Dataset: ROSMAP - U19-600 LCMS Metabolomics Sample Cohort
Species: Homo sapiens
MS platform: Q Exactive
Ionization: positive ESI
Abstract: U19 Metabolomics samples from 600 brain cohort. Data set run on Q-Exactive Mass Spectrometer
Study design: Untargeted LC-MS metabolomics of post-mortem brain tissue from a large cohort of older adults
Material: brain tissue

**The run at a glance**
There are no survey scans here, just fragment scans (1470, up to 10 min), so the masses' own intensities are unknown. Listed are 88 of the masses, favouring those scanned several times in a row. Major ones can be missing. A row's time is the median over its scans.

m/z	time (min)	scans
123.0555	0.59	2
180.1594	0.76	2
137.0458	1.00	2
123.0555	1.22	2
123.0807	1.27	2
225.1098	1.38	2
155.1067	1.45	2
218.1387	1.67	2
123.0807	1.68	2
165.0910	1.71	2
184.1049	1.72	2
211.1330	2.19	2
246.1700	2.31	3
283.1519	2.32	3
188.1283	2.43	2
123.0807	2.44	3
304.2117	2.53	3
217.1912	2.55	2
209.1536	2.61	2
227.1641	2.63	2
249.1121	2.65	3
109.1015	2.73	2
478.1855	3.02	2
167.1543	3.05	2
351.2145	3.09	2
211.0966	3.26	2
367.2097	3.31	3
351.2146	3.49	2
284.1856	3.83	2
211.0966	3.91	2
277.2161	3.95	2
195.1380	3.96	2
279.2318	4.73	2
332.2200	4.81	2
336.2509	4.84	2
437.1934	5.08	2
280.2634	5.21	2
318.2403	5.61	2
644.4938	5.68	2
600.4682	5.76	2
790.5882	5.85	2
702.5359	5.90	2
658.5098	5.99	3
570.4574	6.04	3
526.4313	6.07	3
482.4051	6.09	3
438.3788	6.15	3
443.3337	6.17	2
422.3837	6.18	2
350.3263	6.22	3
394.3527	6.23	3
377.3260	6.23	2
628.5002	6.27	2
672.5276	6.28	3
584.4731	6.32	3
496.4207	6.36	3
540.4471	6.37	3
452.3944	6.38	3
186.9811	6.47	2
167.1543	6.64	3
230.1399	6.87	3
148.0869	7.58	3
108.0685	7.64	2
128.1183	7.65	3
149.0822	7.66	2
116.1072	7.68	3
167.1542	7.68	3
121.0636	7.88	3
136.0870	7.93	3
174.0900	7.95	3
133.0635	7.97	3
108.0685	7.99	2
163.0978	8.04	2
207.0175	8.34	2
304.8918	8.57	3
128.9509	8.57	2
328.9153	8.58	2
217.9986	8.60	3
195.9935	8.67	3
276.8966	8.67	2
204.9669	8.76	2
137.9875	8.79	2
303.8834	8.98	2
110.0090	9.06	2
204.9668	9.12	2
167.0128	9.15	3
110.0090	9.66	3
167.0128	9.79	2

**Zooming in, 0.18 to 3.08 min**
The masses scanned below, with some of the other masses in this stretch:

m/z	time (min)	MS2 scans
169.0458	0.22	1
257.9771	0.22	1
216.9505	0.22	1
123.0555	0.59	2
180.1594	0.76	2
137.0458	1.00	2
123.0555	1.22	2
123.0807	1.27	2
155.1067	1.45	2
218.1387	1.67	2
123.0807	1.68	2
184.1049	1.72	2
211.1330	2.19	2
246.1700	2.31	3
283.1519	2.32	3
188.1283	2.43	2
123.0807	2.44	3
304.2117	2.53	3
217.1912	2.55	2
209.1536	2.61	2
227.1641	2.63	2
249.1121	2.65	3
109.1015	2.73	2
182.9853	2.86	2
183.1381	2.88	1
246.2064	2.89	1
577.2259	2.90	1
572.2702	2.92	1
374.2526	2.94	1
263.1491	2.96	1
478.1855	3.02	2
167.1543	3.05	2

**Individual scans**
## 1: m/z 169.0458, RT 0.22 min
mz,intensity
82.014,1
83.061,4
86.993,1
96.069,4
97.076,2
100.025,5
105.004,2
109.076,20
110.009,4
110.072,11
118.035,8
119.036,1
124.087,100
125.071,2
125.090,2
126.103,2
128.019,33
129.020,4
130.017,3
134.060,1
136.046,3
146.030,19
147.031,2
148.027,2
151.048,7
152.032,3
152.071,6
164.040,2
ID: Likely magnesium adduct ion: MgC5H9N2O3+. A better scan would help confirm this. Estimated probability 0.91.

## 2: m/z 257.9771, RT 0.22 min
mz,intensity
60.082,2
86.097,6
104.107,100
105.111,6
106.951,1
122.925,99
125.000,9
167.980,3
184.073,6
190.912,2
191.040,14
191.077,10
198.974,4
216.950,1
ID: Likely inorganic or metal-containing ion. A better scan would help confirm this. Estimated probability 0.78.

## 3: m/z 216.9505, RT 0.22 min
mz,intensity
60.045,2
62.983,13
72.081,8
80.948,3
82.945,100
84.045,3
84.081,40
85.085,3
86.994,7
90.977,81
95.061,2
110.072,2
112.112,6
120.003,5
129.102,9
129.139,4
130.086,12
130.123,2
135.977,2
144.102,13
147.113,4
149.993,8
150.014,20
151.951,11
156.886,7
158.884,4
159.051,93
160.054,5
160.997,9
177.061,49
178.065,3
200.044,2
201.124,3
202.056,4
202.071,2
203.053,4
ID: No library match. Formula: undetermined.

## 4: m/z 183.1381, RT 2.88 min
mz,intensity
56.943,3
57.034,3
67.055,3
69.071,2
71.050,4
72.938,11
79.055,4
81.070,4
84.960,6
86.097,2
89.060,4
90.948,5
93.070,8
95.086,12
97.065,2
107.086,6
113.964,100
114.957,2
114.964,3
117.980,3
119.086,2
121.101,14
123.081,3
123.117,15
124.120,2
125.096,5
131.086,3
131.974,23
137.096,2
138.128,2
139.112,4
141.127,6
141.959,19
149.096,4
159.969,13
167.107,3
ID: Ion C11H19O2+, likely [M+H]+ of C11H18O2; structure open. Some main peaks are unassigned, so the spectrum may be mixed.

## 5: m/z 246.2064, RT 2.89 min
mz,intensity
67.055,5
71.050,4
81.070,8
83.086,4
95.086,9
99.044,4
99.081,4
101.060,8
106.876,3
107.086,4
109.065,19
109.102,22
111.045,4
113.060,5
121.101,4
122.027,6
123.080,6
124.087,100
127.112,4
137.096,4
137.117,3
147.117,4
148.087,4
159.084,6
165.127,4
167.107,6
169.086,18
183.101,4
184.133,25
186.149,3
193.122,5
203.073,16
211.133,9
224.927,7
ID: Tentative composition C13H28NO3+. A better scan would help confirm this.

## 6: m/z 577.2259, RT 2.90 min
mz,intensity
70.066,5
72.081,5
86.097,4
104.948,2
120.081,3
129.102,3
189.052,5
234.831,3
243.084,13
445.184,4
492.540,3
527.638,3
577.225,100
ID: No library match. Formula: undetermined. Losses from the precursor: C5H8O4 to 445.184. By mass alone: 129.102 C6H13N2O+, 120.081 C8H10N+, 86.097 C5H12N+. Often a marker: 120.081 (phenylalanine immonium), 86.097 (leucine or isoleucine immonium); isomers are possible.

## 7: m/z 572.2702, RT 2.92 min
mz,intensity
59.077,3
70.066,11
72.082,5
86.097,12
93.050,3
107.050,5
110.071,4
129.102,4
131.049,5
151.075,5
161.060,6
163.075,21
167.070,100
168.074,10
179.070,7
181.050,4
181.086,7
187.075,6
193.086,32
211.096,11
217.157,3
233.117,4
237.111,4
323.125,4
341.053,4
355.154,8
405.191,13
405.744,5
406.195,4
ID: [M+NH4]+ of C27H38O12; a weak lead is Ssioriside, COc1cc(CC(CO)C(COC2OCC(O)C(O)C2O)Cc2cc(OC)c(O)c(OC)c2)cc(OC)c1O or something close to it. Estimated probability 0.65. Likely class: Lignan glycosides.
Assigned peaks: 107.050 C7H7O+; 131.049 C9H7O+; 151.075 C9H11O2+; 161.060 C10H9O2+; 163.075 C10H11O2+; 167.070 C9H11O3+; 179.070 C10H11O3+; 181.086 C10H13O3+; 187.075 C12H11O2+; 193.086 C11H13O3+; 211.096 C11H15O4+; 233.117 C14H17O3+; 405.191 C22H29O7+

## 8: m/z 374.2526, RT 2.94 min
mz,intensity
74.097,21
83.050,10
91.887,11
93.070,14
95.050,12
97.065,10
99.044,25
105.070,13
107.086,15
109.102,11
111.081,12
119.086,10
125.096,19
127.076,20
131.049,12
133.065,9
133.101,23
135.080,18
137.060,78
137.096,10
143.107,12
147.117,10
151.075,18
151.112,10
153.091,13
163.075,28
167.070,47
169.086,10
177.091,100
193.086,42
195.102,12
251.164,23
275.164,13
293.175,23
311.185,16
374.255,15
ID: The ion is C19H36NO6+. A better scan would help confirm this. Estimated probability 0.92.
Assigned peaks: 83.050 C5H7O+; 93.070 C7H9+; 95.050 C6H7O+; 97.065 C6H9O+; 99.044 C5H7O2+; 105.070 C8H9+; 107.086 C8H11+; 109.102 C8H13+; 111.081 C7H11O+; 119.086 C9H11+; 125.096 C8H13O+; 127.076 C7H11O2+; 131.049 C9H7O+; 133.065 C9H9O+; 133.101 C10H13+; 135.080 C9H11O+; 137.060 C8H9O2+; 137.096 C9H13O+; 143.107 C8H15O2+; 147.117 C11H15+; 151.075 C9H11O2+; 151.112 C10H15O+; 153.091 C9H13O2+; 163.075 C10H11O2+; 167.070 C9H11O3+; 169.086 C9H13O3+; 177.091 C11H13O2+; 193.086 C11H13O3+; 195.102 C11H15O3+; 275.164 C17H23O3+; 293.175 C17H25O4+; 311.185 C17H27O5+; 374.255 C19H36NO6+ (precursor)

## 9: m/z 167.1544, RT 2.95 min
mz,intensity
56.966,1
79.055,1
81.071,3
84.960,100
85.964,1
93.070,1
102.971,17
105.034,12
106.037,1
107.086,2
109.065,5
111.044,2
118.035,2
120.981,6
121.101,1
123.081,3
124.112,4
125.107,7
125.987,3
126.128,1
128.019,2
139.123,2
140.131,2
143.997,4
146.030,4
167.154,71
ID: Tentative composition C10H19N2+. The call may need more than this one scan. Some main peaks are unassigned, so the spectrum may be mixed.

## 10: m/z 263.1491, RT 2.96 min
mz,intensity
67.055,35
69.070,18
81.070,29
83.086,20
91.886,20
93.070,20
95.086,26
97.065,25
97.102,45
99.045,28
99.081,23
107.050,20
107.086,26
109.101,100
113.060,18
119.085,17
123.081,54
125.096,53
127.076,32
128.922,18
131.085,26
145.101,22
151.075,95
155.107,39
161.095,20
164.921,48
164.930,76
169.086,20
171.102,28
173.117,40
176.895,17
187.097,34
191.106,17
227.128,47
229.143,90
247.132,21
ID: Tentative composition C12H23O6+. Estimated probability 0.57.
Assigned peaks: 67.055 C5H7+; 69.070 C5H9+; 81.070 C6H9+; 83.086 C6H11+; 93.070 C7H9+; 95.086 C7H11+; 97.065 C6H9O+; 97.102 C7H13+; 99.045 C5H7O2+; 99.081 C6H11O+; 107.050 C7H7O+; 107.086 C8H11+; 109.101 C8H13+; 113.060 C6H9O2+; 119.085 C9H11+; 123.081 C8H11O+; 125.096 C8H13O+; 127.076 C7H11O2+; 131.085 C10H11+; 145.101 C11H13+; 151.075 C9H11O2+; 155.107 C9H15O2+; 169.086 C9H13O3+; 171.102 C9H15O3+ (loss of C3H8O3); 173.117 C9H17O3+ (loss of C3H6O3); 187.097 C9H15O4+ (loss of C3H8O2); 191.106 C12H15O2+; 227.128 C12H19O4+ (loss of 2 H2O)

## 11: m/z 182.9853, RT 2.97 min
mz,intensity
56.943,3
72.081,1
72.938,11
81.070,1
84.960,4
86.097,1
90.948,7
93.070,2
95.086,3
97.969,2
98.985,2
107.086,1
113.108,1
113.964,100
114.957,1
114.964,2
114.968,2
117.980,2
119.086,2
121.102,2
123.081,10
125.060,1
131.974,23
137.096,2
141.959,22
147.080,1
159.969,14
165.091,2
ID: Likely inorganic or metal-containing ion. Estimated probability 0.80.

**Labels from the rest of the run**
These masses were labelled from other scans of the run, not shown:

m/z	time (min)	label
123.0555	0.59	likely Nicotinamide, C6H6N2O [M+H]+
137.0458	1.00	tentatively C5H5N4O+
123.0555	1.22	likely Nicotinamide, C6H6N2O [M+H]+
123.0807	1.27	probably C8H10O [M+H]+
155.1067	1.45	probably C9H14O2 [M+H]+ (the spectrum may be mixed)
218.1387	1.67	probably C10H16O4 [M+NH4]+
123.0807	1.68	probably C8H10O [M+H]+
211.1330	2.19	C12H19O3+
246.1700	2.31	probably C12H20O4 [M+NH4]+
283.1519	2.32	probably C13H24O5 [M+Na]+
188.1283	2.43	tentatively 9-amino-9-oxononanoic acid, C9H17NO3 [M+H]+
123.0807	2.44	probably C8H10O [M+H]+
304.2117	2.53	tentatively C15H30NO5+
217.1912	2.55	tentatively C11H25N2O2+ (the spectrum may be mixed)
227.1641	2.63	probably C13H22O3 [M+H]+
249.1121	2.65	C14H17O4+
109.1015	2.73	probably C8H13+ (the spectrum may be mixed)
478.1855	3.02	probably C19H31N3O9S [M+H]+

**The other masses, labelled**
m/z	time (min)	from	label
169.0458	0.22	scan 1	probably a magnesium adduct ion
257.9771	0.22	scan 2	probably an inorganic or metal-containing ion
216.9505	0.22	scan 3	unknown
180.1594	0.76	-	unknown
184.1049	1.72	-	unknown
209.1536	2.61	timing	probably [M+H-H2O]+ of the molecule that gives 227.1641 (C13H22O3)
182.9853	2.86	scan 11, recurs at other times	probably an inorganic or metal-containing ion (perhaps background, or a peak's tail)
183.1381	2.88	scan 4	probably C11H18O2 [M+H]+ (the spectrum may be mixed)
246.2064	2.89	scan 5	tentatively C13H28NO3+
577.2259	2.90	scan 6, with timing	probably [M+Na]+ of the molecule that gives 572.2702 (tentatively Ssioriside or an isomer)
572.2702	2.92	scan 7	tentatively Ssioriside or an isomer, C27H38O12 [M+NH4]+
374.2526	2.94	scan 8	probably C19H36NO6+
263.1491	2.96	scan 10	tentatively C12H23O6+
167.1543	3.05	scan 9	tentatively C10H19N2+ (the spectrum may be mixed)

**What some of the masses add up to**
- At 2.63 min, 2 masses probably come from one molecule, C13H22O3: 227.1641 [M+H]+ and 209.1536 [M+H-H2O]+.
- At 2.92 min, 2 masses probably come from one molecule, tentatively Ssioriside or an isomer (C27H38O12): 572.2702 [M+NH4]+ and 577.2259 [M+Na]+.